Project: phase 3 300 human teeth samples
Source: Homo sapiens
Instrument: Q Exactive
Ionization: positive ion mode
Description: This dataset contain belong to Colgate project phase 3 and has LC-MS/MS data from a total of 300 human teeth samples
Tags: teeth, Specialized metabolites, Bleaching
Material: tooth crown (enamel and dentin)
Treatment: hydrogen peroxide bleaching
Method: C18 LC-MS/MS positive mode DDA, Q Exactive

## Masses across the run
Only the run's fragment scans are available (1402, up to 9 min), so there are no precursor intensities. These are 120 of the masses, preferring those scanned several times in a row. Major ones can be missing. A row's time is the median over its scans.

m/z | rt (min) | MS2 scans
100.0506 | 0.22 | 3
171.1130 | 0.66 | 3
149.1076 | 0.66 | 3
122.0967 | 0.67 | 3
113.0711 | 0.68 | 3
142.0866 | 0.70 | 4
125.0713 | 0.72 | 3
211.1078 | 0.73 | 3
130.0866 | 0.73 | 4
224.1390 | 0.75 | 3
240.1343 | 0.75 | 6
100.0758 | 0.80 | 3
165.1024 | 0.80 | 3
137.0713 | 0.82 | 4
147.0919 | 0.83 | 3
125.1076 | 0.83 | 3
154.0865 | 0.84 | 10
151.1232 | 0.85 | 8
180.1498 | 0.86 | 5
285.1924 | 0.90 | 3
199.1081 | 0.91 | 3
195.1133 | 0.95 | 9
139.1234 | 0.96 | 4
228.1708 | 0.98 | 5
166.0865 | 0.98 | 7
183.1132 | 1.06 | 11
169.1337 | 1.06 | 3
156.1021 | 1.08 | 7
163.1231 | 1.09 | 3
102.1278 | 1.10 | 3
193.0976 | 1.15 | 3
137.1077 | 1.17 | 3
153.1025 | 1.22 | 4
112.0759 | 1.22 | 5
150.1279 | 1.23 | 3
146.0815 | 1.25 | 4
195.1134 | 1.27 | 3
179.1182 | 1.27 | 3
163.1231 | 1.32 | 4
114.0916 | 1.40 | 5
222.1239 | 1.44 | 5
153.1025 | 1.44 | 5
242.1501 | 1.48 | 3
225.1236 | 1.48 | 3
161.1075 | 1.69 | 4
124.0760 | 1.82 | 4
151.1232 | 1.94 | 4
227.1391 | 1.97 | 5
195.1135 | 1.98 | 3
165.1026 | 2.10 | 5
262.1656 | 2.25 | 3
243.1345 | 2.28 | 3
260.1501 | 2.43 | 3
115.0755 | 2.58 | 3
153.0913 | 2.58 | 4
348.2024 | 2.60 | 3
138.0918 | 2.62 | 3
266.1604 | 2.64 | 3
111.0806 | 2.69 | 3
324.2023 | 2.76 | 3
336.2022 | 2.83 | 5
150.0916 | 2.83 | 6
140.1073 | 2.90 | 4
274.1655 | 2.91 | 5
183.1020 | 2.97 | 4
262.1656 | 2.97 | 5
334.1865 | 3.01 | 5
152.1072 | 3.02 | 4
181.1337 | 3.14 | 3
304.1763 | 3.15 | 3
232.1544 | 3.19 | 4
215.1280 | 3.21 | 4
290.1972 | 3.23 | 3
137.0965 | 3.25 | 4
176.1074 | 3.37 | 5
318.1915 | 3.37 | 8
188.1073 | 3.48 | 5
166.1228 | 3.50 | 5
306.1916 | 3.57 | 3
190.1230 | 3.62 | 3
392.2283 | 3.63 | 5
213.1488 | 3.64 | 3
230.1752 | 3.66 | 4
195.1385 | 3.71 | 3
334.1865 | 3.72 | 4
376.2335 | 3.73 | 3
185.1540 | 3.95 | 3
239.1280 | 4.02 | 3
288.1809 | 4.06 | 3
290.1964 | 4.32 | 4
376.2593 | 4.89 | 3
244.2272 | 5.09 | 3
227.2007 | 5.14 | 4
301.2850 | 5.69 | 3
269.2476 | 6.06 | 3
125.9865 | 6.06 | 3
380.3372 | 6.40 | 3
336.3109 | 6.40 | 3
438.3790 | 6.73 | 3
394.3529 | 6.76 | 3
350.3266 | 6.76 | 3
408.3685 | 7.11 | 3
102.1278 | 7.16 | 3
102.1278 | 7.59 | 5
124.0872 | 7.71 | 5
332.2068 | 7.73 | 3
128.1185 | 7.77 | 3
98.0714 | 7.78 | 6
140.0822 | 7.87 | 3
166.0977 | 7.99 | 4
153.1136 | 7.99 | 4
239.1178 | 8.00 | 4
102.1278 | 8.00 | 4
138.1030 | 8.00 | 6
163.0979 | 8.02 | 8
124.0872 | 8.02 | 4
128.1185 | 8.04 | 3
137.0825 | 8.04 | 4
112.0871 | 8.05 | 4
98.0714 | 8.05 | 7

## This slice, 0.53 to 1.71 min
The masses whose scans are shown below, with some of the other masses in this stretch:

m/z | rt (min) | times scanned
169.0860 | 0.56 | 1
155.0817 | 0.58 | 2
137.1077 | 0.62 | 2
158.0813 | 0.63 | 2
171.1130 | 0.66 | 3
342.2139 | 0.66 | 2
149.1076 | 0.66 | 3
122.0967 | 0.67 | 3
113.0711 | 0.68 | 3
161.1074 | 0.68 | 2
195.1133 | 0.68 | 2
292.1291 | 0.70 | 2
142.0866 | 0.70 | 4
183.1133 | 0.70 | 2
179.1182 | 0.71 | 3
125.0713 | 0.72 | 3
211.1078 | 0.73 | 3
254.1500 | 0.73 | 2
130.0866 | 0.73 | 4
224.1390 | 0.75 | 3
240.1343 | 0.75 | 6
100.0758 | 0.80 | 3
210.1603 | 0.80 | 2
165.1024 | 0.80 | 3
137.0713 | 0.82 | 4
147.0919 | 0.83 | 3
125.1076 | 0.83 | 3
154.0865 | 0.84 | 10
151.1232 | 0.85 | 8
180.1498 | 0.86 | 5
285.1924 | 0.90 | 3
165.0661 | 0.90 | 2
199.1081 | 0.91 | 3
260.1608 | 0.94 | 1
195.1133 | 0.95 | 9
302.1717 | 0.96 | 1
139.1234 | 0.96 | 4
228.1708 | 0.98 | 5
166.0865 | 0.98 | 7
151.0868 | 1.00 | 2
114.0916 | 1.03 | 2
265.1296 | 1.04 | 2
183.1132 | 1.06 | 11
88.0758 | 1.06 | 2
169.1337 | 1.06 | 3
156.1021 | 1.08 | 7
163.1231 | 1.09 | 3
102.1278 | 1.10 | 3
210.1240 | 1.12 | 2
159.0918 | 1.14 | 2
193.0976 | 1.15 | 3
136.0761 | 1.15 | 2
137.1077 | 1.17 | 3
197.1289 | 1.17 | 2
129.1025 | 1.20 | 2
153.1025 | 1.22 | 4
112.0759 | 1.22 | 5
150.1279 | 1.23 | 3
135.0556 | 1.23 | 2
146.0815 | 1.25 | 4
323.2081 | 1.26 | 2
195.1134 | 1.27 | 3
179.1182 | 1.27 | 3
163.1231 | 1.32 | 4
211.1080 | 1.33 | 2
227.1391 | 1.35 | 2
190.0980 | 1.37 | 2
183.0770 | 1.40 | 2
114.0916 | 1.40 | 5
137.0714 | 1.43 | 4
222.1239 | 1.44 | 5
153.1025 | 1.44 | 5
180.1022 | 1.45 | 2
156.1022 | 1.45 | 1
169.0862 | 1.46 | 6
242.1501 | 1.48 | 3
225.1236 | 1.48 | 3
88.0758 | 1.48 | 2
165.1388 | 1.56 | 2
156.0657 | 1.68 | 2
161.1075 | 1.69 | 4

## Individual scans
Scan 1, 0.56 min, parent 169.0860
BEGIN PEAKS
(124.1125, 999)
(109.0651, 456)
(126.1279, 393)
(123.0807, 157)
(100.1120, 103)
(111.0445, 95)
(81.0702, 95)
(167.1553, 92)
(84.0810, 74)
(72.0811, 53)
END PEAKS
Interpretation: Losses from the precursor: CH2O2 to 123.0807, C2H4O2 to 109.0651. Ion formula probably C9H13O3+. Some main peaks are unassigned, so the spectrum may be mixed.

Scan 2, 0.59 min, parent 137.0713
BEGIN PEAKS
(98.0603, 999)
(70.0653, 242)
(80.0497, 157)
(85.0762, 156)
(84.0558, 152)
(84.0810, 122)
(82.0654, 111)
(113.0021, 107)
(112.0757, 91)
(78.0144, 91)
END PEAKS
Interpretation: Ion formula probably C7H9N2O+.

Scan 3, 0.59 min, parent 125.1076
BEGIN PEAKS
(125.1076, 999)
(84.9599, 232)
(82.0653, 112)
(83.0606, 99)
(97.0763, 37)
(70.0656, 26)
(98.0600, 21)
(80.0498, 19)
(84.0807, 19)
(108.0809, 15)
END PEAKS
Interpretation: Losses from the precursor: C2H4 to 97.0763, C3H6 to 83.0606. Fragments: 83.0606 C4H7N2+, 82.0653 C5H8N+. Ion formula probably C7H13N2+.

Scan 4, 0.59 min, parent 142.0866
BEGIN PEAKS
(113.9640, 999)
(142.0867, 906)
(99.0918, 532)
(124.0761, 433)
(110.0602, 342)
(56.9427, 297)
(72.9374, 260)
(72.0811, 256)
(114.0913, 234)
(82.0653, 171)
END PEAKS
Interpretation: Losses from the precursor: H2O to 124.0761, CO to 114.0913, CH4O to 110.0602, C2H4O2 to 82.0653. Assigned product ions: 124.0761 C7H10NO+, 110.0602 C6H8NO+, 72.0811 C4H10N+. Likely formula C7H11NO2 ([M+H]+, ion C7H12NO2+).

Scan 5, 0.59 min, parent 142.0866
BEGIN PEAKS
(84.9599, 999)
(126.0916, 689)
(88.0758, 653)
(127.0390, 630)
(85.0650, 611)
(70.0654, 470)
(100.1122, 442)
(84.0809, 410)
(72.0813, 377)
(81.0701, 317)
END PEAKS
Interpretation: The ion is C7H12NO2+.

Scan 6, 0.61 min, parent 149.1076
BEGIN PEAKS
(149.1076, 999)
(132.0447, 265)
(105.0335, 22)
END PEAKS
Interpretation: The ion is C9H13N2+. A better scan would help confirm this.

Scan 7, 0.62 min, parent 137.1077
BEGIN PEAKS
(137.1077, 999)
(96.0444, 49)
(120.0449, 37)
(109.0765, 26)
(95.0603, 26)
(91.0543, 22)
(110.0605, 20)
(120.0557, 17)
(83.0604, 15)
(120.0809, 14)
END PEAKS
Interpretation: Losses from the precursor: NH3 to 120.0809, C2H4 to 109.0765, C3H6 to 95.0603. Fragment formulas: 109.0765 C6H9N2+, 95.0603 C5H7N2+, 91.0543 C7H7+. Ion formula probably C8H13N2+.

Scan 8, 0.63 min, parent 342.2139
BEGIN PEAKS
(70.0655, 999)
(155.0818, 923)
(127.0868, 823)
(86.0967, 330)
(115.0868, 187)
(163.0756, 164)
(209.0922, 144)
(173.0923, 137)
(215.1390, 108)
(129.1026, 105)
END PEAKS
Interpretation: Peaks explained: 163.0756 C10H11O2+, 155.0818 C7H11N2O2+, 127.0868 C6H11N2O+, 115.0868 C5H11N2O+, 86.0967 C5H12N+, 70.0655 C4H8N+. Likely formula C15H27N5O4 ([M+H]+, ion C15H28N5O4+).

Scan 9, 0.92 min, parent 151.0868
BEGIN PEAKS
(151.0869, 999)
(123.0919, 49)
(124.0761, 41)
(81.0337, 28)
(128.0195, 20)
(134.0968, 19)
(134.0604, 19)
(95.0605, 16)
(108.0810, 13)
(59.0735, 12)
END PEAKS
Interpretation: The ion is C8H11N2O+. May be an in-source fragment.

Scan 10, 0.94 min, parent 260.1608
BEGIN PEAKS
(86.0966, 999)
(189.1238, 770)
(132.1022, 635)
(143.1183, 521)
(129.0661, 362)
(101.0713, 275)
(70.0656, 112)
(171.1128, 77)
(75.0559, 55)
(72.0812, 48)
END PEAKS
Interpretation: Likely formula C11H21N3O4 ([M+H]+, ion C11H22N3O4+). Class: Polypeptides.
Ranked candidates for C11H21N3O4 [M+H]+:
Ala-Gly-Leu, CC(C)CC(NC(=O)CNC(=O)C(C)N)C(=O)O: 0.45
Ala-Gly-Ile, CCC(C)C(NC(=O)CNC(=O)C(C)N)C(=O)O: 0.07
other: 0.48

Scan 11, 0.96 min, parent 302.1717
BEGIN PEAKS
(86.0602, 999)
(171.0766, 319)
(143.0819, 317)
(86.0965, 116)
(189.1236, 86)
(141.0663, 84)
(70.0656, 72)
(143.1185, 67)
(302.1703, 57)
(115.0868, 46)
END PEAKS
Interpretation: Peaks explained: 171.0766 C7H11N2O3+, 143.0819 C6H11N2O2+, 86.0602 C4H8NO+. Likely formula C13H23N3O5 ([M+H]+, ion C13H24N3O5+). Class: Carboxylic acids and derivatives.
Ranked candidates for C13H23N3O5 [M+H]+:
CC(C)CC(NC(=O)CNC(=O)C1CC(O)CN1)C(=O)O (in silico): 0.10
CCC(C)C(NC(=O)CNC(=O)C1CC(O)CN1)C(=O)O (in silico): 0.06
other: 0.84

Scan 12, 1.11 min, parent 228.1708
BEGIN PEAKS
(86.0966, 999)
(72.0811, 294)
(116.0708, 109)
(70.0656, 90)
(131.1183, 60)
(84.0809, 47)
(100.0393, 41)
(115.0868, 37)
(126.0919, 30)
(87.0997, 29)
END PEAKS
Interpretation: Level 3: related to the [M+H]+ ion of Leucylproline, CC(C)CC(N)C(=O)N1CCCC1C(=O)O, with +HN -O (-0.9840 Da). Likely C11H21N3O2, observed as [M+H]+. The scaffold is a hypothesis.

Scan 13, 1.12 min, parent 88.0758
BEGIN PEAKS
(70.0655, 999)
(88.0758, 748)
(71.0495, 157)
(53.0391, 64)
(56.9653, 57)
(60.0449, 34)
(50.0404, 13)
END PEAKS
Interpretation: Assigned ions: 71.0495 C4H7O+, 70.0655 C4H8N+, 53.0391 C4H5+. The ion is C4H10NO+.

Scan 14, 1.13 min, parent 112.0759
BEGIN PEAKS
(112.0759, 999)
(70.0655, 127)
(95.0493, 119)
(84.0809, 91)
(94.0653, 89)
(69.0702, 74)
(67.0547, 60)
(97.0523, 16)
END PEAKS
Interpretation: The ion is C6H10NO+.

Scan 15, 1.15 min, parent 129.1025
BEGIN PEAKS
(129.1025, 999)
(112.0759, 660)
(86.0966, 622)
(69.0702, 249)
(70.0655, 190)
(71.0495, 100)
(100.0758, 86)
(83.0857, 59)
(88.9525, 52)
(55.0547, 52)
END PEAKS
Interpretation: Assigned product ions: 112.0759 C6H10NO+, 86.0966 C5H12N+. The ion is C6H13N2O+.

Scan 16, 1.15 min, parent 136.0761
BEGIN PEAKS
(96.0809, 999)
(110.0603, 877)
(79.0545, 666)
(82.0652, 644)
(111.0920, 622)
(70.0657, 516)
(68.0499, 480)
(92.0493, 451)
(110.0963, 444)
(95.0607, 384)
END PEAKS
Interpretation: Fragment formulas: 110.0603 C6H8NO+, 92.0493 C6H6N+, 82.0652 C5H8N+, 79.0545 C6H7+, 70.0657 C4H8N+, 68.0499 C4H6N+. The ion is C8H10NO+.

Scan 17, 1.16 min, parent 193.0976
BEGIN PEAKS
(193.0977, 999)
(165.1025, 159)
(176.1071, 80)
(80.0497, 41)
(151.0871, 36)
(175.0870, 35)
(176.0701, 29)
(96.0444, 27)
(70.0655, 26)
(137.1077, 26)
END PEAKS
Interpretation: The ion is C10H13N2O2+.

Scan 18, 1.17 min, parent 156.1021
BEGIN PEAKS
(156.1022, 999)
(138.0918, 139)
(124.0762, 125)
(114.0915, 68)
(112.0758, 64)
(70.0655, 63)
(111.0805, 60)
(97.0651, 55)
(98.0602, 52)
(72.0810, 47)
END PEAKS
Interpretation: Fragment formulas: 138.0918 C8H12NO+, 124.0762 C7H10NO+, 114.0915 C6H12NO+, 112.0758 C6H10NO+, 111.0805 C7H11O+, 70.0655 C4H8N+. Likely formula C8H13NO2 ([M+H]+, ion C8H14NO2+).

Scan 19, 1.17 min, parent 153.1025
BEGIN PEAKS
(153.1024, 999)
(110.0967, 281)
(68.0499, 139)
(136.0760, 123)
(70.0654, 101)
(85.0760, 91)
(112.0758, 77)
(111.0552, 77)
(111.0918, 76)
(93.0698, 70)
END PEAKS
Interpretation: Assigned product ions: 136.0760 C8H10NO+, 110.0967 C7H12N+, 68.0499 C4H6N+. The ion is C8H13N2O+.

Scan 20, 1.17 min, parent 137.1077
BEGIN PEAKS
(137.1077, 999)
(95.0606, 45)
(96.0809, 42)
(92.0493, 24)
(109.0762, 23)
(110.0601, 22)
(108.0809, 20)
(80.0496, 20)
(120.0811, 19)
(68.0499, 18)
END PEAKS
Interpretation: The ion is C8H13N2+.

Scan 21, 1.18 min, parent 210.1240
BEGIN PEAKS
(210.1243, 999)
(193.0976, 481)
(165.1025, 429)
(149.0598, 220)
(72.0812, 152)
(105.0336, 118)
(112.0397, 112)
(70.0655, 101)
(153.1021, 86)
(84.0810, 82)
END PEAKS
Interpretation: Fragments: 193.0976 C10H13N2O2+, 165.1025 C9H13N2O+, 149.0598 C9H9O2+, 72.0812 C4H10N+. The ion is C10H16N3O2+.

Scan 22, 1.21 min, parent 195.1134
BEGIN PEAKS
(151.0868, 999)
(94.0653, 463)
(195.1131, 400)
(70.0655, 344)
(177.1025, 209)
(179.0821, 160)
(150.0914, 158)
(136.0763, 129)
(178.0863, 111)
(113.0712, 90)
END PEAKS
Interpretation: Likely formula C10H14N2O2 ([M+H]+, ion C10H15N2O2+).
Ranked candidates for C10H14N2O2 [M+H]+:
Laccarin, CC(O)=C1C(O)=NC2C1=NCCC2C: 0.09
O=C1C2CCCN2C(=O)C2CCCN12: 0.09
other: 0.82

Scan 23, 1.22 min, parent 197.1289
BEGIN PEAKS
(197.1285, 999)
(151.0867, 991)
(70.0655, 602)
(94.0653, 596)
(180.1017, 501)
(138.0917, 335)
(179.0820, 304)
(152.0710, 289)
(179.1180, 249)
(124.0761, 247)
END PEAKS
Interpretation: Peaks explained: 151.0867 C8H11N2O+, 94.0653 C6H8N+, 70.0655 C4H8N+. The ion is C10H17N2O2+.

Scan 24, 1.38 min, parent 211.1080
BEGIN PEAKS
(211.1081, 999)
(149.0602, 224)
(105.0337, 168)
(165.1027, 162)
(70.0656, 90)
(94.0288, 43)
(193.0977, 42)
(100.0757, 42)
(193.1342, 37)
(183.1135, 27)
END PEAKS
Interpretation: Assigned product ions: 149.0602 C9H9O2+, 105.0337 C7H5O+. Likely formula C10H14N2O3 ([M+H]+, ion C10H15N2O3+).
Ranked candidates for C10H14N2O3 [M+H]+:
Cyclic-Pro-hyp, O=C1C2CC(O)CN2C(=O)C2CCCN12: 0.04
3-methyl-2-(1H-pyrrole-2-carbonylamino)butanoic acid, CC(C)C(NC(=O)c1ccc[nH]1)C(=O)O: 0.04
Pelopurin A, O=C1C2CCCN2C(=O)C2(O)CCCN12: 0.03
other: 0.89

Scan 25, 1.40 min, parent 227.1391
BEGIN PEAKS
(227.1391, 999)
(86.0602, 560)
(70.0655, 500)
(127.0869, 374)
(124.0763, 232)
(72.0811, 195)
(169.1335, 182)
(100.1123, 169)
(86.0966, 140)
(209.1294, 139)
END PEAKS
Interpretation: Assigned product ions: 127.0869 C6H11N2O+, 86.0602 C4H8NO+, 70.0655 C4H8N+. Likely formula C11H18N2O3 ([M+H]+, ion C11H19N2O3+). Class: Carboxylic acids and derivatives.

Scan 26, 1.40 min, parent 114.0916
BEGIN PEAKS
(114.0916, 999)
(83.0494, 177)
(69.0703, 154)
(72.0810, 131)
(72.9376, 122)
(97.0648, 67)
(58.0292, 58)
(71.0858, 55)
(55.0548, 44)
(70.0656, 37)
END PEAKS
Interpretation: Peaks explained: 83.0494 C5H7O+, 69.0703 C5H9+. The ion is C6H12NO+.

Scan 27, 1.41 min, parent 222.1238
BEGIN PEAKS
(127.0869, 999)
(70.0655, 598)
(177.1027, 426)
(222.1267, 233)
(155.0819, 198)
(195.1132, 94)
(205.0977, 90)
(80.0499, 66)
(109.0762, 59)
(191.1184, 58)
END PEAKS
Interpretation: The ion is C11H16N3O2+. Class: Carboxylic acids and derivatives.

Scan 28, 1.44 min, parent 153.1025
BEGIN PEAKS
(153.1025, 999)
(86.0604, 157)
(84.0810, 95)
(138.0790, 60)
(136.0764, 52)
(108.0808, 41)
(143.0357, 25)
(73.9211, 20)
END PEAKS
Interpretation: The ion is C8H13N2O+.

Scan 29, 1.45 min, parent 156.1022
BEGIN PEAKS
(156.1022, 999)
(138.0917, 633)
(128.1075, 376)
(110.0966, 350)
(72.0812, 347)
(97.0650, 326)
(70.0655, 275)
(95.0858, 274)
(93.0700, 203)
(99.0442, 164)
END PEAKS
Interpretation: Likely formula C8H13NO2 ([M+H]+, ion C8H14NO2+).

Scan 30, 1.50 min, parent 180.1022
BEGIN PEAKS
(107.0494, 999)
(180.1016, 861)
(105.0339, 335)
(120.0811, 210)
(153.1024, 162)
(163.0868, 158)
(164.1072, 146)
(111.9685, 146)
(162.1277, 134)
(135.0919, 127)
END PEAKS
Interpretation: The ion is C10H14NO2+.

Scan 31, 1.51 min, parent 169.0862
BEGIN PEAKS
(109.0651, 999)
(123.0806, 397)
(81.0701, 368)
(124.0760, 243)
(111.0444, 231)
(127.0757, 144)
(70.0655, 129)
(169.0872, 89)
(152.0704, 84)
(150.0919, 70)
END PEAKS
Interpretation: Precursor ion composition C9H13O3+; no structure assigned.

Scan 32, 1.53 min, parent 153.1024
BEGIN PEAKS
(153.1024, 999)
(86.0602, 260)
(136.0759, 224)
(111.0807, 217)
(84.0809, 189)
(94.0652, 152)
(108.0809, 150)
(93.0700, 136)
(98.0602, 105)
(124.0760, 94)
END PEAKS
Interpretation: The ion is C8H13N2O+.

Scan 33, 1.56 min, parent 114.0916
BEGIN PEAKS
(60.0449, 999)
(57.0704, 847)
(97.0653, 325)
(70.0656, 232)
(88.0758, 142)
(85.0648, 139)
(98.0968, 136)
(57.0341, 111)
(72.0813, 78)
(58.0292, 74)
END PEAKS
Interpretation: Assigned product ions: 97.0653 C6H9O+, 60.0449 C2H6NO+, 57.0704 C4H9+. The ion is C6H12NO+.

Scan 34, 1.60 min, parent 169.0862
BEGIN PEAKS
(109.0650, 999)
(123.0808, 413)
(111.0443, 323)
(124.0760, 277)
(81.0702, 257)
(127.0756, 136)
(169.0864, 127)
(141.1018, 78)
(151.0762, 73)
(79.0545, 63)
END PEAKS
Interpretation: Peaks explained: 123.0808 C8H11O+, 111.0443 C6H7O2+, 109.0650 C7H9O+, 81.0702 C6H9+. The ion is C9H13O3+.

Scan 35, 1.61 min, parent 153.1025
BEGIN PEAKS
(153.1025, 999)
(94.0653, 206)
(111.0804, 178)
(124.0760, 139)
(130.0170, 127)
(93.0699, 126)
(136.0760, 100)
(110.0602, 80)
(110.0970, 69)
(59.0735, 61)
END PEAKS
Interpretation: Assigned ions: 124.0760 C7H10NO+, 111.0804 C7H11O+, 94.0653 C6H8N+, 93.0699 C7H9+. The ion is C8H13N2O+.

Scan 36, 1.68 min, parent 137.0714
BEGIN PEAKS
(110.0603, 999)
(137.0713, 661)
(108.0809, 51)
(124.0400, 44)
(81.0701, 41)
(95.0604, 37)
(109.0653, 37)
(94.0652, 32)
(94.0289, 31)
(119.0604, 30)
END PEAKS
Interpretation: The ion is C7H9N2O+.

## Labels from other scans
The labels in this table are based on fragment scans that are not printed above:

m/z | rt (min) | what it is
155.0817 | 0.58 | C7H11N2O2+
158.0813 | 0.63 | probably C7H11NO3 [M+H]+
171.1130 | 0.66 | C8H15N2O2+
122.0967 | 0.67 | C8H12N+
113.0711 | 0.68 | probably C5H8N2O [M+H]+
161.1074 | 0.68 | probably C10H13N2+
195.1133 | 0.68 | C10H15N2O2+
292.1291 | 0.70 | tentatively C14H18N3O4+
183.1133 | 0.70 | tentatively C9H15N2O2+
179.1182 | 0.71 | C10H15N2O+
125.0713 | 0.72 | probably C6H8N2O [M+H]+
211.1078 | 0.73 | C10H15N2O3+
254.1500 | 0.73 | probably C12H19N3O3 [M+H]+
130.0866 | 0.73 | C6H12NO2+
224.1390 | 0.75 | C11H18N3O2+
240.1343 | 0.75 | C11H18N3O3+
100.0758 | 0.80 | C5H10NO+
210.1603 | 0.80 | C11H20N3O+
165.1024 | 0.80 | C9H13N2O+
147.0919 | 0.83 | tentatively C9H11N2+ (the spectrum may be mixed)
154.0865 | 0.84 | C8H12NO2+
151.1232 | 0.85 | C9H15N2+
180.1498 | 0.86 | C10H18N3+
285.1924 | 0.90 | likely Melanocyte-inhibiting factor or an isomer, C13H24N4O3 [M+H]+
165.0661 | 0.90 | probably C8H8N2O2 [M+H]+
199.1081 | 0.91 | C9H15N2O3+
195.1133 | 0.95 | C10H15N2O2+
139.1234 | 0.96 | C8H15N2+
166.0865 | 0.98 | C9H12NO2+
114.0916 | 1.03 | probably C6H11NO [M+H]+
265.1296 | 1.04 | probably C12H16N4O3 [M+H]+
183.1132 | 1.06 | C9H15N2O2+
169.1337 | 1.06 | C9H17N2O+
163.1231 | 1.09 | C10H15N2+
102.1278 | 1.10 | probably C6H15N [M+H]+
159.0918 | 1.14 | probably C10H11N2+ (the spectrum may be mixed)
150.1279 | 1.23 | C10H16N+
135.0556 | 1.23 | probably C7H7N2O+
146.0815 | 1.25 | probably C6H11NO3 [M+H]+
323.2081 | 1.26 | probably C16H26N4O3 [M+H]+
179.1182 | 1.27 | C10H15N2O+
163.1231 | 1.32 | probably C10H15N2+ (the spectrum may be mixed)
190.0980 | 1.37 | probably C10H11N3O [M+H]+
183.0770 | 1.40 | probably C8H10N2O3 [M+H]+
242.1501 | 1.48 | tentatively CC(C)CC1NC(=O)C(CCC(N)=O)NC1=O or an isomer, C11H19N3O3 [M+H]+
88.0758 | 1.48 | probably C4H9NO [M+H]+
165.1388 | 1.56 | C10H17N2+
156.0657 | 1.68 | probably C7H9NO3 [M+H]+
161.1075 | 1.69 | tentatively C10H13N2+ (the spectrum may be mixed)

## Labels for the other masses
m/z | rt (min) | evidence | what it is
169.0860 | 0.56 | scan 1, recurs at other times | tentatively C9H13O3+ (the spectrum may be mixed) (perhaps background, or a peak's tail)
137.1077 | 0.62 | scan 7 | tentatively C8H13N2+
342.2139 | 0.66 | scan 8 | probably C15H27N5O4 [M+H]+
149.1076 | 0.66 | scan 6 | probably C9H13N2+
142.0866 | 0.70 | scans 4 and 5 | probably C7H11NO2 [M+H]+
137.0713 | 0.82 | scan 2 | tentatively C7H9N2O+
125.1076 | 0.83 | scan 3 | tentatively C7H13N2+
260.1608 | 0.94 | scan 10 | probably C11H21N3O4 [M+H]+
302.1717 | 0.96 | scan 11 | probably C13H23N3O5 [M+H]+
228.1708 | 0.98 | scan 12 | probably C11H21N3O2 [M+H]+
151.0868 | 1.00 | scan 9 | C8H11N2O+
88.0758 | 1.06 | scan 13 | C4H10NO+
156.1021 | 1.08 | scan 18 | probably C8H13NO2 [M+H]+
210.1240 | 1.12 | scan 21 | C10H16N3O2+
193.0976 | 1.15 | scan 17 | C10H13N2O2+
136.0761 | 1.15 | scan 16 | C8H10NO+
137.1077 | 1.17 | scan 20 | C8H13N2+
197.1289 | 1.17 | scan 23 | C10H17N2O2+
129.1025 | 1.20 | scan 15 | C6H13N2O+
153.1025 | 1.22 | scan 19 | C8H13N2O+
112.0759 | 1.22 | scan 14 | C6H10NO+
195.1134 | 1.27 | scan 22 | probably C10H14N2O2 [M+H]+
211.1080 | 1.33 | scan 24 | probably C10H14N2O3 [M+H]+
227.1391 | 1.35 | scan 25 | probably C11H18N2O3 [M+H]+
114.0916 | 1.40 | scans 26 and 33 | C6H12NO+
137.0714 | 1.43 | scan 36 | C7H9N2O+
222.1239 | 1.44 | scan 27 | C11H16N3O2+
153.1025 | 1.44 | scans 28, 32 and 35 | C8H13N2O+
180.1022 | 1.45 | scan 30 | C10H14NO2+
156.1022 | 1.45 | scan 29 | probably C8H13NO2 [M+H]+
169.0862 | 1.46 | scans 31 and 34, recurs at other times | C9H13O3+ (perhaps background, or a peak's tail)
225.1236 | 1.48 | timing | probably [M+H-NH3]+ of the molecule that gives 242.1501 (tentatively CC(C)CC1NC(=O)C(CCC(N)=O)NC1=O or an isomer)

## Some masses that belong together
- At 1.48 min, 2 masses probably come from one molecule, tentatively CC(C)CC1NC(=O)C(CCC(N)=O)NC1=O or an isomer (C11H19N3O3): 242.1501 [M+H]+ and 225.1236 [M+H-NH3]+.